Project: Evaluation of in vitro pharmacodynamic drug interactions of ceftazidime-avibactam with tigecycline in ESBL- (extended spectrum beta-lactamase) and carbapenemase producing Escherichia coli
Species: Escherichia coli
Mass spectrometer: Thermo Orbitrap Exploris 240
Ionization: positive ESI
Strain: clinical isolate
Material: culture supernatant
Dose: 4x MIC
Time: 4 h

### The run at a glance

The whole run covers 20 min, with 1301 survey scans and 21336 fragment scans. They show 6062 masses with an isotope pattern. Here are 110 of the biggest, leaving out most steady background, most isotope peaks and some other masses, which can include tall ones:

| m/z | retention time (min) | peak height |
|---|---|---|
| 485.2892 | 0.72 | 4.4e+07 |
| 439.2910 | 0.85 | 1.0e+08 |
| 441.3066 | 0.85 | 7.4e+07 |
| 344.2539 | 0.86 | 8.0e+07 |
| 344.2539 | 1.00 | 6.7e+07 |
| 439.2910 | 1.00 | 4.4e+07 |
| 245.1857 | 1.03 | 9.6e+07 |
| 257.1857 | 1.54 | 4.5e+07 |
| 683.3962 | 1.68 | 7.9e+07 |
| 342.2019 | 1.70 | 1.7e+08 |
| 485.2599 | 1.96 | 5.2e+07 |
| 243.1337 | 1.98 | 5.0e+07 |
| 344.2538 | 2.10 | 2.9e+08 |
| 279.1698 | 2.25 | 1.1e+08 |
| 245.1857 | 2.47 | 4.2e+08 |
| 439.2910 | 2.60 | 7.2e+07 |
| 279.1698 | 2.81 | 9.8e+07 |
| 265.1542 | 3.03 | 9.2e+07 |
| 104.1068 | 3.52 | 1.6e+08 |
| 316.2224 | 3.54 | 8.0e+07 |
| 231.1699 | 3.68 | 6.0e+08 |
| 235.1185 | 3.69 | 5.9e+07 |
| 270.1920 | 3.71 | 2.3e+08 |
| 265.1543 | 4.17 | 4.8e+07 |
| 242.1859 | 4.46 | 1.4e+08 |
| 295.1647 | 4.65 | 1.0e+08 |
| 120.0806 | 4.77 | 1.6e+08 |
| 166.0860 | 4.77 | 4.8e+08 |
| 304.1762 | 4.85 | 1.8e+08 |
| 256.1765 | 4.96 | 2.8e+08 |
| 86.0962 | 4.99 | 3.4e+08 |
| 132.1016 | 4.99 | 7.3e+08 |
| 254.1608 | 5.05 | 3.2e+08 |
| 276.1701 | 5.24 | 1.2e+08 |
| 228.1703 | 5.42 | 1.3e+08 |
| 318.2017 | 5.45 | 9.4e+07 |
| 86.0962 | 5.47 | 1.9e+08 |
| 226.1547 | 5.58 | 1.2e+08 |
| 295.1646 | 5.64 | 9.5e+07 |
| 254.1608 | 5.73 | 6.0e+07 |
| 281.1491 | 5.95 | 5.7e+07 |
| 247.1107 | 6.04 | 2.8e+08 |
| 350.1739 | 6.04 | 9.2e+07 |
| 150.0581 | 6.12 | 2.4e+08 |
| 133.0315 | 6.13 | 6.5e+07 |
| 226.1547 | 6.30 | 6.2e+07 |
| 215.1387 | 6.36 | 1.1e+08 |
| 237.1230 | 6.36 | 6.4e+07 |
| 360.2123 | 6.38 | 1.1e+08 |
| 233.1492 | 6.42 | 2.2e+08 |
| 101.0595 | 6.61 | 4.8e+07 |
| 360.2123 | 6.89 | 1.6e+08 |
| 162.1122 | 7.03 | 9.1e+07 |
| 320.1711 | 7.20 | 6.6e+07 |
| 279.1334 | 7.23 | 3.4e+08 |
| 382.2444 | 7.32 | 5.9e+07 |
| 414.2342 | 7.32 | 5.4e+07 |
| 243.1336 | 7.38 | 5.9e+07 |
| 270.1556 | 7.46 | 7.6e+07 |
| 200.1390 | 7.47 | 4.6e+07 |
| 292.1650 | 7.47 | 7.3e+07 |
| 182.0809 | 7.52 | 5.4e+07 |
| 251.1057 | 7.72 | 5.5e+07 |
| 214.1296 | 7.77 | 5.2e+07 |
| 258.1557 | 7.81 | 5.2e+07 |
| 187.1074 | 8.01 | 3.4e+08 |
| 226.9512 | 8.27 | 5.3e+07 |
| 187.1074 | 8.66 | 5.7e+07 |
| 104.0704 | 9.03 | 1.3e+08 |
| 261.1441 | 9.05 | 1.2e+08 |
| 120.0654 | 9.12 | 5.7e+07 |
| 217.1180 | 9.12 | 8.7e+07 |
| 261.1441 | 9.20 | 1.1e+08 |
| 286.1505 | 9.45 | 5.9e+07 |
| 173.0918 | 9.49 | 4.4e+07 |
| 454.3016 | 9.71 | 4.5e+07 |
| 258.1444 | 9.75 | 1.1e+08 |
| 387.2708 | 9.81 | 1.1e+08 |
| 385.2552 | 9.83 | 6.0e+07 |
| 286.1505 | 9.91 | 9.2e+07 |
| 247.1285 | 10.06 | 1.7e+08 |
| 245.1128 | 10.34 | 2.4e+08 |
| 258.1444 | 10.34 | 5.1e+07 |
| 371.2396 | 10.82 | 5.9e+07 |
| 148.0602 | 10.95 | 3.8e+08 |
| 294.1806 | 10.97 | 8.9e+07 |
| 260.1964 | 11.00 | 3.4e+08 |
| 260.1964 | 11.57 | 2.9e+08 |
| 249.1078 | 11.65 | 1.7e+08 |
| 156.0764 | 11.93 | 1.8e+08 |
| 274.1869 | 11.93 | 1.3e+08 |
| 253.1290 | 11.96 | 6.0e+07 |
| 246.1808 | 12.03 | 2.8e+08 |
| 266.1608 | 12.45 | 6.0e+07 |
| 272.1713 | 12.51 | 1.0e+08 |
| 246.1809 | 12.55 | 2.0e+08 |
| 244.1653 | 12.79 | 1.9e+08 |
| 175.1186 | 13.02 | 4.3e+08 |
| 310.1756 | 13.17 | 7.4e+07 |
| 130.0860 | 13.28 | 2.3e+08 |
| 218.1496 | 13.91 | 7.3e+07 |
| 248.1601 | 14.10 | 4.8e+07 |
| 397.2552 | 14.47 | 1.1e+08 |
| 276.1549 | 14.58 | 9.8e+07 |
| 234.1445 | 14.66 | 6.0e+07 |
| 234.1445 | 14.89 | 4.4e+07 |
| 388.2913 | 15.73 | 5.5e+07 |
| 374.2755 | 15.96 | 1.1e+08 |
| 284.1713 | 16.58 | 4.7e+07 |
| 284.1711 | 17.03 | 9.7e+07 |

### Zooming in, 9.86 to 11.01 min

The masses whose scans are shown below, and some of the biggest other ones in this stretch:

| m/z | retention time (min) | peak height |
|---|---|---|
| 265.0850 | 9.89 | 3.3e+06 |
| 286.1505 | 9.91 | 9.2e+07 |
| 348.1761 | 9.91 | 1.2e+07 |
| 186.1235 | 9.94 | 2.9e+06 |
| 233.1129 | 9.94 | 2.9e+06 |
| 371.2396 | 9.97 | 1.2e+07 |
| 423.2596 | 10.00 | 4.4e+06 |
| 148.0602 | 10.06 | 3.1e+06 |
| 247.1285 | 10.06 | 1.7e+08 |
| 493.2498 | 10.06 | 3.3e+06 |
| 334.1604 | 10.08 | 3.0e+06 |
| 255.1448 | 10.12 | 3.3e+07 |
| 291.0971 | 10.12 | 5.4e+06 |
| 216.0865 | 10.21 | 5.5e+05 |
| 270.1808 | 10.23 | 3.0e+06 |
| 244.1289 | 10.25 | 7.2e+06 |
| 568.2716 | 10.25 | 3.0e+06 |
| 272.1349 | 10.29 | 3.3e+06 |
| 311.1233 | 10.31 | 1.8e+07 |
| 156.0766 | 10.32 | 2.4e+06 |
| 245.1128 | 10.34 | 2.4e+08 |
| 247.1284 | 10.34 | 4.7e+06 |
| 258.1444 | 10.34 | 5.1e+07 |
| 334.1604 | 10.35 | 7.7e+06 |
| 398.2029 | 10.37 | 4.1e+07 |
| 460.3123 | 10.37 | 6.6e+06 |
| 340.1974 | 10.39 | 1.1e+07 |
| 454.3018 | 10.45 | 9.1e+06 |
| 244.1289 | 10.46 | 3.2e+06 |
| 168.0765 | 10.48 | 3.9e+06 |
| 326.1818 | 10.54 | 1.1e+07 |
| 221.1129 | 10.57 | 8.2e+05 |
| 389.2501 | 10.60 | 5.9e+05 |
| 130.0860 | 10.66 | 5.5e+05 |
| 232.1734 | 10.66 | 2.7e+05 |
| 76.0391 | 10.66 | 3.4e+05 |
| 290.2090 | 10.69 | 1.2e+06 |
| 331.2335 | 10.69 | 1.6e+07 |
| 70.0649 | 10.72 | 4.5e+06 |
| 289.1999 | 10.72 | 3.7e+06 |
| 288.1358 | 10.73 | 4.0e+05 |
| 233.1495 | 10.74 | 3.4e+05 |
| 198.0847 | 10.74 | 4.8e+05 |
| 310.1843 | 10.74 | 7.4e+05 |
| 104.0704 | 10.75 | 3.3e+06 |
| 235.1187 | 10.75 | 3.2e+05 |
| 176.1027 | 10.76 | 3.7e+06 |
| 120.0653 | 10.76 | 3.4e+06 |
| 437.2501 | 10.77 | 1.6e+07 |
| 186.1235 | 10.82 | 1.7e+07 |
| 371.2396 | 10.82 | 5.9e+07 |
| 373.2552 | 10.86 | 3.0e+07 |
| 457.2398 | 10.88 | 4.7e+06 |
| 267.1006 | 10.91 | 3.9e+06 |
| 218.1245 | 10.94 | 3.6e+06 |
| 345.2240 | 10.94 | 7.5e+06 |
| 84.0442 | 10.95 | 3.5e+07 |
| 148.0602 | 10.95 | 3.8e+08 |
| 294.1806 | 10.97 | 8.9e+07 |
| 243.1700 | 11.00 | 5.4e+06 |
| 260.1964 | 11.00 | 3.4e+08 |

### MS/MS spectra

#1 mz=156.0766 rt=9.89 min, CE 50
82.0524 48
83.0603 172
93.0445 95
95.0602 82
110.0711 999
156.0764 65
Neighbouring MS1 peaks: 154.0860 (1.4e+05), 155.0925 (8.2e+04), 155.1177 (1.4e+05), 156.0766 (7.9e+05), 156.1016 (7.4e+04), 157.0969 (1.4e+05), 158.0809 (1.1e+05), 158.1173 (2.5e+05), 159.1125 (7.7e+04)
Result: Putatively histidine (C6H9N3O2, [M+H]+): C(=O)(O)C(N)Cc1cnc[nH]1. (Organic acids and derivatives > Carboxylic acids and derivatives).
Fragment ions:
- 83.0603 C4H7N2+ (C2H3NO2 lost)
- 93.0445 C5H5N2+ (CH5NO2 lost)
- 95.0602 C5H7N2+ (CH3NO2 lost)
- 110.0711 C5H8N3+ histidine immonium
- 156.0764 C6H10N3O2+ precursor

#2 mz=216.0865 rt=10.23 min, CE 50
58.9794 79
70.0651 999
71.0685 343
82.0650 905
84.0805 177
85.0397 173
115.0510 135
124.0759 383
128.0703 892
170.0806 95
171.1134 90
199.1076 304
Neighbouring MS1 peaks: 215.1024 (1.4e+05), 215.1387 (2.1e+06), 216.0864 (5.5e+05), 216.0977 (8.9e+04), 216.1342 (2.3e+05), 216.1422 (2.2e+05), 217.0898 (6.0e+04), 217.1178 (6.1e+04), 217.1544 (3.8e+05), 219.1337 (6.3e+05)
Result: C9H14NO5+; most likely C9H13NO5 as [M+H]+. No structure assigned. (p = 0.92). Likely class: Carboxylic acids and derivatives.
Ranked candidates for C9H13NO5 [M+H]+:
- CC(=O)NC1(C(=O)O)CCC(C(=O)O)C1 (in silico) (0.05)
- CC(=O)N1C(C(=O)O)CCCC1C(=O)O (in silico) (0.05)
- something else (0.90)
Fragment ions:
- 70.0651 C4H8N+
- 82.0650 C5H8N+
- 84.0805 C5H10N+
- 124.0759 C7H10NO+ (C2H4O4 lost)
- 128.0703 C6H10NO2+ (C3H4O3 lost)
- 170.0806 C8H12NO3+ (CH2O2 lost)

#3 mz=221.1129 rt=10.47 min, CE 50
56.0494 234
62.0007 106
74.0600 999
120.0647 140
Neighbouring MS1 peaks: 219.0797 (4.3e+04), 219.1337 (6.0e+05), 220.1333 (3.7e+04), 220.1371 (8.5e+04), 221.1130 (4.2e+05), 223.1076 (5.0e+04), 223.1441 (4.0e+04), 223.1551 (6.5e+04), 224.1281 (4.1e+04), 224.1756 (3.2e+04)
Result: [M+H]+ of C8H16N2O5; a weak lead is threonyl-threonine, CC(O)C(N)C(=O)NC(C(=O)O)C(C)O or something close to it. (p = 0.66). Likely class: Carboxylic acids and derivatives.
Fragment ions:
- 56.0494 C3H6N+
- 74.0600 C3H8NO+
- 120.0647 C4H10NO3+

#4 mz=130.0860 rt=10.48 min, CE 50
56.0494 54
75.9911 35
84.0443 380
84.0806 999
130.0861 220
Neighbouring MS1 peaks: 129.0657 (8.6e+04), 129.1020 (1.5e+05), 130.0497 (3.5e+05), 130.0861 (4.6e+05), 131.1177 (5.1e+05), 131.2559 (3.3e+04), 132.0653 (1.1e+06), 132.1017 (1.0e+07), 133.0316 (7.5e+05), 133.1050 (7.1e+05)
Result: Tentatively Pipecolic acid, O=C(O)C1CCCCN1 (C6H11NO2, [M+H]+). (p = 0.70). Likely class: Carboxylic acids and derivatives.
Ranked candidates for C6H11NO2 [M+H]+:
- Pipecolic acid, O=C(O)C1CCCCN1 (0.70)
- something else (0.30)
Fragment ions:
- 56.0494 C3H6N+ (C3H6O2 lost)
- 84.0443 C4H6NO+ (C2H6O lost)
- 84.0806 C5H10N+ (CH2O2 lost)
- 130.0861 C6H12NO2+ precursor

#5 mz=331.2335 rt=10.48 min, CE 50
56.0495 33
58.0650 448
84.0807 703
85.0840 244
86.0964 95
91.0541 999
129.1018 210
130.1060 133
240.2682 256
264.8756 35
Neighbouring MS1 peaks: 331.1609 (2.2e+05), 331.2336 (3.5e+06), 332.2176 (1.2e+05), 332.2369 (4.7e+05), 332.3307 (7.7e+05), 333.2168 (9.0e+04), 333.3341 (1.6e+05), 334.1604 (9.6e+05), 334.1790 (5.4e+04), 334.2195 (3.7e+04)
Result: [M+H]+ of C15H30N4O4; a weak lead is Lys-Ala-Leu, CC(C)CC(NC(=O)C(C)NC(=O)C(N)CCCCN)C(=O)O or something close to it. This scan alone may not settle the call. (p = 0.52).
Fragment ions:
- 58.0650 C3H8N+
- 84.0807 C5H10N+
- 86.0964 C5H12N+
- 91.0541 C7H7+
- 129.1018 C6H13N2O+

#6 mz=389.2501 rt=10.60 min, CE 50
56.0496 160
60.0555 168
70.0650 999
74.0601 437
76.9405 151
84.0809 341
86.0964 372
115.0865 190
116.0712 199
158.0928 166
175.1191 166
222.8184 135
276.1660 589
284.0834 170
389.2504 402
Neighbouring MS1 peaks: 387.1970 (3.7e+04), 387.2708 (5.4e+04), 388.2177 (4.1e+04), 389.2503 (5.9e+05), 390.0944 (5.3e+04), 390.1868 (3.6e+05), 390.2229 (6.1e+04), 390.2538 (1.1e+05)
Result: C16H33N6O5+; most likely C16H32N6O5 as [M+H]+. No structure assigned. (p = 0.96). Likely class: Polypeptides.
Fragment ions:
- 56.0496 C3H6N+
- 70.0650 C4H8N+
- 74.0601 C3H8NO+
- 84.0809 C5H10N+
- 86.0964 C5H12N+
- 115.0865 C5H11N2O+
- 116.0712 C5H10NO2+
- 158.0928 C6H12N3O2+
- 175.1191 C6H15N4O2+
- 276.1660 C10H22N5O4+
- 389.2504 C16H33N6O5+ precursor

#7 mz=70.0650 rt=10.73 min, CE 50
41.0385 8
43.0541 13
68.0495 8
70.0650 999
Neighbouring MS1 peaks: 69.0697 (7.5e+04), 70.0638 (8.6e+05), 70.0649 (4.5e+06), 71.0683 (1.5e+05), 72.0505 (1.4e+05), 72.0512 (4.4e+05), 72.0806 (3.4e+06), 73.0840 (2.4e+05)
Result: The ion is C4H8N+. (p = 0.99).
Fragment ions:
- 41.0385 C3H5+ (CH3N lost)
- 43.0541 C3H7+ (HCN lost)
- 70.0650 C4H8N+ precursor

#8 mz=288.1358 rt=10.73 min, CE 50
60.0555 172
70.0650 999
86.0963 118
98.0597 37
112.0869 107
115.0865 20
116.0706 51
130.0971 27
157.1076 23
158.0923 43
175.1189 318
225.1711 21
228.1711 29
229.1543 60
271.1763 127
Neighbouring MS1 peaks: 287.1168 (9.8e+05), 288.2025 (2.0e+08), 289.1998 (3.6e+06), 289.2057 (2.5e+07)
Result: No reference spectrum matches. Formula: undetermined. Small ions: 116.0706 C5H10NO2+, 112.0869 C5H10N3+, 86.0963 C5H12N+, 70.0650 C4H8N+. Commonly read as 70.0650 (proline immonium), though other structures fit. The spectrum may be mixed.

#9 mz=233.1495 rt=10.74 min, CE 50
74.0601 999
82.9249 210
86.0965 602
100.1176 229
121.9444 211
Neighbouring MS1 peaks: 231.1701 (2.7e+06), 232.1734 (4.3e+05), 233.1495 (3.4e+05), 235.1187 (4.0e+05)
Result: C10H21N2O4+; most likely C10H20N2O4 as [M+H]+. No structure assigned. (p = 0.81). Likely class: Carboxylic acids and derivatives.
Fragment ions:
- 74.0601 C3H8NO+
- 86.0965 C5H12N+

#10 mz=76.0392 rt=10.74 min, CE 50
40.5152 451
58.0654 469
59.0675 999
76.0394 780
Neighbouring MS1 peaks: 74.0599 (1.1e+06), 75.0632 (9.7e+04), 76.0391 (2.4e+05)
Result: Ion formula probably C2H6NO2+. Some main peaks are unassigned, so the spectrum may be mixed.

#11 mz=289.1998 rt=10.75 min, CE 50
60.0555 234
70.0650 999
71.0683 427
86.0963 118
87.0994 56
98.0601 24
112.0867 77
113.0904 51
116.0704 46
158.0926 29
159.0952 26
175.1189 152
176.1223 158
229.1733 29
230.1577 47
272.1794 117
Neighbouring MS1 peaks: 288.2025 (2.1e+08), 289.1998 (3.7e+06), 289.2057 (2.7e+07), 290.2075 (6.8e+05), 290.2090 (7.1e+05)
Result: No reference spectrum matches. Formula: undetermined. Small ions: 112.0867 C5H10N3+, 86.0963 C5H12N+, 70.0650 C4H8N+. Commonly read as 70.0650 (proline immonium), though other structures fit. The spectrum may be mixed.

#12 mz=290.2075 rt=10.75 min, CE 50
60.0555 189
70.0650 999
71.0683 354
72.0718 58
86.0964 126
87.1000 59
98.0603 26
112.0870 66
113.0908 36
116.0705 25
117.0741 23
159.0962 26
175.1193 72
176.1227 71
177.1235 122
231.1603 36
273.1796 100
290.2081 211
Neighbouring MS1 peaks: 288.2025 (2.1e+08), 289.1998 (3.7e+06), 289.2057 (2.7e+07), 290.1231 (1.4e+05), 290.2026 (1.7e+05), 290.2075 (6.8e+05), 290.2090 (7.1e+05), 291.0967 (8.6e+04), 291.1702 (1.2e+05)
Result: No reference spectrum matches. Formula: undetermined. Small ions: 112.0870 C5H10N3+, 86.0964 C5H12N+, 70.0650 C4H8N+. Commonly read as 70.0650 (proline immonium), though other structures fit. The spectrum may be mixed.

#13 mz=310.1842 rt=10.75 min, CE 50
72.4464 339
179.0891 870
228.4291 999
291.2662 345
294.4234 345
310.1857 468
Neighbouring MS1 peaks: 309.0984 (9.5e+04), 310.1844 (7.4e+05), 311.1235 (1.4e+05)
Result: The ion is C12H25N5NaO3+. This scan alone may not settle the call. Some main peaks are unassigned, so the spectrum may be mixed.

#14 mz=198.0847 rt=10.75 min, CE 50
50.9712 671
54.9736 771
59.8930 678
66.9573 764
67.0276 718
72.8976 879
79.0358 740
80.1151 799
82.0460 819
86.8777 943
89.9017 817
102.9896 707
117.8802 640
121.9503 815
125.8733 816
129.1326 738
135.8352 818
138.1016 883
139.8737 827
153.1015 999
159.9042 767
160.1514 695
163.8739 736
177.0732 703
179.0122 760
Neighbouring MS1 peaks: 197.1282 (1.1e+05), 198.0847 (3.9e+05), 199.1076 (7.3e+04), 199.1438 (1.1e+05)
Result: The ion is C6H13N3NaO3+. This ion alone may not settle the call. Some main peaks are unassigned, so the spectrum may be mixed.

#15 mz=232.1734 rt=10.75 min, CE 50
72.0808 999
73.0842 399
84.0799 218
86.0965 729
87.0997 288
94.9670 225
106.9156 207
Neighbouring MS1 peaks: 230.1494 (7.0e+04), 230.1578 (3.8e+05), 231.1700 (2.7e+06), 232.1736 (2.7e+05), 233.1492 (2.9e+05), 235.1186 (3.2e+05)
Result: [M+H]+ of C11H22N2O3; a weak lead is ValylIsoleucine, CCC(C)C(NC(=O)C(N)C(C)C)C(=O)O or something close to it. (p = 0.51) Likely class: Carboxylic acids and derivatives. The selected precursor is its M+1 isotope peak.

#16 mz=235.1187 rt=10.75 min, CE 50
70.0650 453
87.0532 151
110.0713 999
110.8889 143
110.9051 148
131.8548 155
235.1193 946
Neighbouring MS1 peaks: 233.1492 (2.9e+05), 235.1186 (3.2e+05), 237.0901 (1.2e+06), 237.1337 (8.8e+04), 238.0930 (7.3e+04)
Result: Tentatively Cyclo(his-pro), O=C1C(Cc2cnc[nH]2)N=C(O)C2CCCN12 (C11H14N4O2, [M+H]+). (p = 0.69). Likely class: Carboxylic acids and derivatives.
Ranked candidates for C11H14N4O2 [M+H]+:
- Cyclo(his-pro), O=C1C(Cc2cnc[nH]2)N=C(O)C2CCCN12 (0.69)
- something else (0.31)
Fragment ions:
- 70.0650 C4H8N+
- 110.0713 C5H8N3+
- 235.1193 C11H15N4O2+ precursor

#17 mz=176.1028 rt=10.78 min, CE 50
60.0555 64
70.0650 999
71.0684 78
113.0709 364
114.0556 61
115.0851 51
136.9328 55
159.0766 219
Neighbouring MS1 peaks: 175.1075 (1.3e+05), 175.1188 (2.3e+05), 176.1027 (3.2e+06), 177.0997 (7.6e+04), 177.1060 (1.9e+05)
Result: Putatively Citrulline (C6H13N3O3, [M+H]+): NC(CCCNC(=N)O)C(=O)O. Belongs to Organic acids and derivatives > Carboxylic acids and derivatives.
Fragment ions:
- 70.0650 C4H8N+
- 113.0709 C5H9N2O+ (CH5NO2 lost)
- 114.0556 C5H8NO2+ (CH6N2O lost)
- 159.0766 C6H11N2O3+ (NH3 lost)

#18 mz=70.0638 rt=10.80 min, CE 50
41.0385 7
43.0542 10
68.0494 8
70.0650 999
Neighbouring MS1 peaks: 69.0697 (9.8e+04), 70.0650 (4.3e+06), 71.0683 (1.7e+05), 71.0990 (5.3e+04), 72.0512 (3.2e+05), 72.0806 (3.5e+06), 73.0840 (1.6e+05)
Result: Ion formula probably C4H8N+. (p = 0.88).
Fragment ions:
- 41.0385 C3H5+ (CH3N lost)
- 43.0542 C3H7+ (HCN lost)
- 70.0650 C4H8N+ precursor

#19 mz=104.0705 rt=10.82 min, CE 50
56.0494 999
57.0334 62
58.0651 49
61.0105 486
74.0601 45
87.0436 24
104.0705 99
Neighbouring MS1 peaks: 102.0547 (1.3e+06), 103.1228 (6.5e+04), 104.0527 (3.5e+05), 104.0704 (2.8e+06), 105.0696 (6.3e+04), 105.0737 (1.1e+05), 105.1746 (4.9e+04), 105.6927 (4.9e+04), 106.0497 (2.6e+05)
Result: C4H10NO2+; most likely C4H9NO2 as [M+H]+. No structure assigned. (p = 0.86).
Ranked candidates for C4H9NO2 [M+H]+:
- (3-aminooxetan-3-yl)methanol, NC1(CO)COC1 (0.11)
- something else (0.89)
Fragment ions:
- 56.0494 C3H6N+ (CH4O2 lost)
- 57.0334 C3H5O+ (CH5NO lost)
- 58.0651 C3H8N+ (CH2O2 lost)
- 74.0601 C3H8NO+ (CH2O lost)
- 104.0705 C4H10NO2+ precursor

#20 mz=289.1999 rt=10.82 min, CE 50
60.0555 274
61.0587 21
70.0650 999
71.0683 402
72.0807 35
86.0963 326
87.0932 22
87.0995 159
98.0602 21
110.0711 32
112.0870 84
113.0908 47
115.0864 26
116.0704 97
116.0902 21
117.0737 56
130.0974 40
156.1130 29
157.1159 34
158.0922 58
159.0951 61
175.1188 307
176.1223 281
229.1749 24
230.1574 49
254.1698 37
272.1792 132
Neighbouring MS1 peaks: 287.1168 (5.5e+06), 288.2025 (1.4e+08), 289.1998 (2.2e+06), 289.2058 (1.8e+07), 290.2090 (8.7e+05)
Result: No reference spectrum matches. Formula: undetermined. Small ions: 158.0922 C6H12N3O2+, 112.0870 C5H10N3+, 86.0963 C5H12N+, 70.0650 C4H8N+. Commonly read as 86.0963 (leucine or isoleucine immonium), 70.0650 (proline immonium), though other structures fit. The spectrum may be mixed.

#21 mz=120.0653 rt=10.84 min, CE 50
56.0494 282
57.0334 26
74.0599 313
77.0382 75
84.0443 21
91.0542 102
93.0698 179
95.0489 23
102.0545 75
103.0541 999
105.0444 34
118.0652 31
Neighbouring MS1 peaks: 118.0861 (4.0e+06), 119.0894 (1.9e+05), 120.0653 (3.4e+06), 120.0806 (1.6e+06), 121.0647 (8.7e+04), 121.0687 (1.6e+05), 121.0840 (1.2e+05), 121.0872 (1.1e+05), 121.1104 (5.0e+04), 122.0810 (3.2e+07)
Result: The ion is C4H10NO3+.

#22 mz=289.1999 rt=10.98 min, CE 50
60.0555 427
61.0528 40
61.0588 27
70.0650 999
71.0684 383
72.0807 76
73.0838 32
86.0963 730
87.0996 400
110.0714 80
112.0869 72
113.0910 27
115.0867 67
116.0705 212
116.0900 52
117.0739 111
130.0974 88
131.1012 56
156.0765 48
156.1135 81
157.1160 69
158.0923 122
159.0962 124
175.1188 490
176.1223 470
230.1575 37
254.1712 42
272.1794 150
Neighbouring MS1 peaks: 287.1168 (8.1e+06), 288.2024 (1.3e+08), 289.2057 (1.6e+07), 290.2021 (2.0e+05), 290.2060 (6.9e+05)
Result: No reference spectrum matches. Formula: undetermined. Small ions: 158.0923 C6H12N3O2+, 130.0974 C5H12N3O+, 115.0867 C5H11N2O+, 112.0869 C5H10N3+, 110.0714 C5H8N3+, 86.0963 C5H12N+, 72.0807 C4H10N+, 70.0650 C4H8N+. Commonly read as 86.0963 (leucine or isoleucine immonium), 70.0650 (proline immonium), though other structures fit. The spectrum may be mixed.

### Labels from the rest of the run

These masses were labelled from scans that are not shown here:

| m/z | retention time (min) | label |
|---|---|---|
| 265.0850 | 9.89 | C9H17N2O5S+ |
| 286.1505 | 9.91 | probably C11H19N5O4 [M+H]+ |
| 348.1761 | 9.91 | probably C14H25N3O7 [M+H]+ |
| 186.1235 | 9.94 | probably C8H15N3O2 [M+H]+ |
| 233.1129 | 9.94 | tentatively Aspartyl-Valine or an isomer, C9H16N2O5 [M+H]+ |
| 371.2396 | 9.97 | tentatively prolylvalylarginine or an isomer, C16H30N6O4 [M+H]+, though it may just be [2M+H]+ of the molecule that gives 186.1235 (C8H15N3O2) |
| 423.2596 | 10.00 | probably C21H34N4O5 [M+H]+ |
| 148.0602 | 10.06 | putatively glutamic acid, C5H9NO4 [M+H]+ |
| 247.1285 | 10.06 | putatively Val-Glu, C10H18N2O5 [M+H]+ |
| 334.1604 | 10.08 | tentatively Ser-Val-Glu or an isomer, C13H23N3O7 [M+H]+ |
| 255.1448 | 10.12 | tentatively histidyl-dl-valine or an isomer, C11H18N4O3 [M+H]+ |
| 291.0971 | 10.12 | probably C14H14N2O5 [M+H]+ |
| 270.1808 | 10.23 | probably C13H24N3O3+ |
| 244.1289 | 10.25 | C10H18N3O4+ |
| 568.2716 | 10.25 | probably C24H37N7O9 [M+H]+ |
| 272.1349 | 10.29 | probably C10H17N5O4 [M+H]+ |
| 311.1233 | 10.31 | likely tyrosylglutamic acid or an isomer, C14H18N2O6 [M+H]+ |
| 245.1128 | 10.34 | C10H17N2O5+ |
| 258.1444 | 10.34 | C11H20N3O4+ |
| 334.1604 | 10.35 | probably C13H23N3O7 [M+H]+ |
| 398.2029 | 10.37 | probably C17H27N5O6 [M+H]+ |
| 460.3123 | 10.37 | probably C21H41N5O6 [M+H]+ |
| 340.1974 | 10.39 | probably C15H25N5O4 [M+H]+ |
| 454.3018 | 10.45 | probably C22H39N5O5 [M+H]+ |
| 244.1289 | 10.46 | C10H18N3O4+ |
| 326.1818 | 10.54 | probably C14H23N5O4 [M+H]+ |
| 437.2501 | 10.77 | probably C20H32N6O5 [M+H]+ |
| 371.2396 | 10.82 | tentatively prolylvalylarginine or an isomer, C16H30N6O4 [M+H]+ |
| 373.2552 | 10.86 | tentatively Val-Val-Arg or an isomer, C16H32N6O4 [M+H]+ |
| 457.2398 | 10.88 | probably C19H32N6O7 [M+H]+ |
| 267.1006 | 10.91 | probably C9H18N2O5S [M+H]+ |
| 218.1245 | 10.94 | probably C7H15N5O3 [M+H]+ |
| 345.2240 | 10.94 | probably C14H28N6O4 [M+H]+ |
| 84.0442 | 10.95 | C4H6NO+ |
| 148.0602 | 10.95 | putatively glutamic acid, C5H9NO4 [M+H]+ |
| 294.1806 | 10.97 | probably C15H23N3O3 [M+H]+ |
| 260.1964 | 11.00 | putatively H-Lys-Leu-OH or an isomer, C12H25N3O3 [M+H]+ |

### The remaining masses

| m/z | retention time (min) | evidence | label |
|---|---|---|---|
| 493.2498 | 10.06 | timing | probably [2M+H]+ of the molecule that gives 247.1285 (putatively Val-Glu) |
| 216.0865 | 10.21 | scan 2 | probably C9H13NO5 [M+H]+ |
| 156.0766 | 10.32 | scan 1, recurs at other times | putatively histidine, C6H9N3O2 [M+H]+ (perhaps background, or a peak's tail) |
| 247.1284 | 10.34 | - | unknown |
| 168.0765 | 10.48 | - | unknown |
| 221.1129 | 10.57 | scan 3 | tentatively threonyl-threonine or an isomer, C8H16N2O5 [M+H]+ |
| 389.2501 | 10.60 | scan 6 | probably C16H32N6O5 [M+H]+ |
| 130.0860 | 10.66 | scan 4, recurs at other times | tentatively Pipecolic acid, C6H11NO2 [M+H]+ (perhaps background, or a peak's tail) |
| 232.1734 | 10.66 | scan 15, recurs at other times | perhaps an isotope peak of C11H23N2O3+ (perhaps background, or a peak's tail) |
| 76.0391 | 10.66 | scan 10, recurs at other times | tentatively C2H6NO2+ (the spectrum may be mixed) (perhaps background, or a peak's tail) |
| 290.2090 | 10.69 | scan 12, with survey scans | probably an isotope peak of 288.2025 |
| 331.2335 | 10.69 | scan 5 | tentatively Lys-Ala-Leu or an isomer, C15H30N4O4 [M+H]+ |
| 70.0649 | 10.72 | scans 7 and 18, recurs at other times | C4H8N+ (perhaps background, or a peak's tail) |
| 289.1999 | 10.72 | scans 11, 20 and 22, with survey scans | probably an isotope peak of 288.2025 |
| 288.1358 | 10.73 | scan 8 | unknown |
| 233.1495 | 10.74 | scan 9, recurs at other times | probably C10H20N2O4 [M+H]+ (perhaps background, or a peak's tail) |
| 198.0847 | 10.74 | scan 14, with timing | probably [M+Na]+ of the molecule that gives 176.1027 (putatively Citrulline) |
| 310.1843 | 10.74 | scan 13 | probably C12H25N5NaO3+ (the spectrum may be mixed) |
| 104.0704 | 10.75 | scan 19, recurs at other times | probably C4H9NO2 [M+H]+ (perhaps background, or a peak's tail) |
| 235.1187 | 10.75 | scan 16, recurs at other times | tentatively Cyclo(his-pro), C11H14N4O2 [M+H]+ (perhaps background, or a peak's tail) |
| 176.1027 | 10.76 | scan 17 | putatively Citrulline, C6H13N3O3 [M+H]+ |
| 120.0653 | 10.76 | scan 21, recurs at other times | probably C4H10NO3+ (perhaps background, or a peak's tail) |
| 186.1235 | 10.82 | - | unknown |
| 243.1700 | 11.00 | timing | probably [M+H-NH3]+ of the molecule that gives 260.1964 (putatively H-Lys-Leu-OH or an isomer) |

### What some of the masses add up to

- At 10.06 min, 2 masses probably come from one molecule, putatively Val-Glu (C10H18N2O5): 247.1285 [M+H]+ and 493.2498 [2M+H]+.
- At 10.76 min, 2 masses probably come from one molecule, putatively Citrulline (C6H13N3O3): 176.1027 [M+H]+ and 198.0847 [M+Na]+.
- At 11.00 min, 2 masses probably come from one molecule, putatively H-Lys-Leu-OH or an isomer (C12H25N3O3): 260.1964 [M+H]+ and 243.1700 [M+H-NH3]+.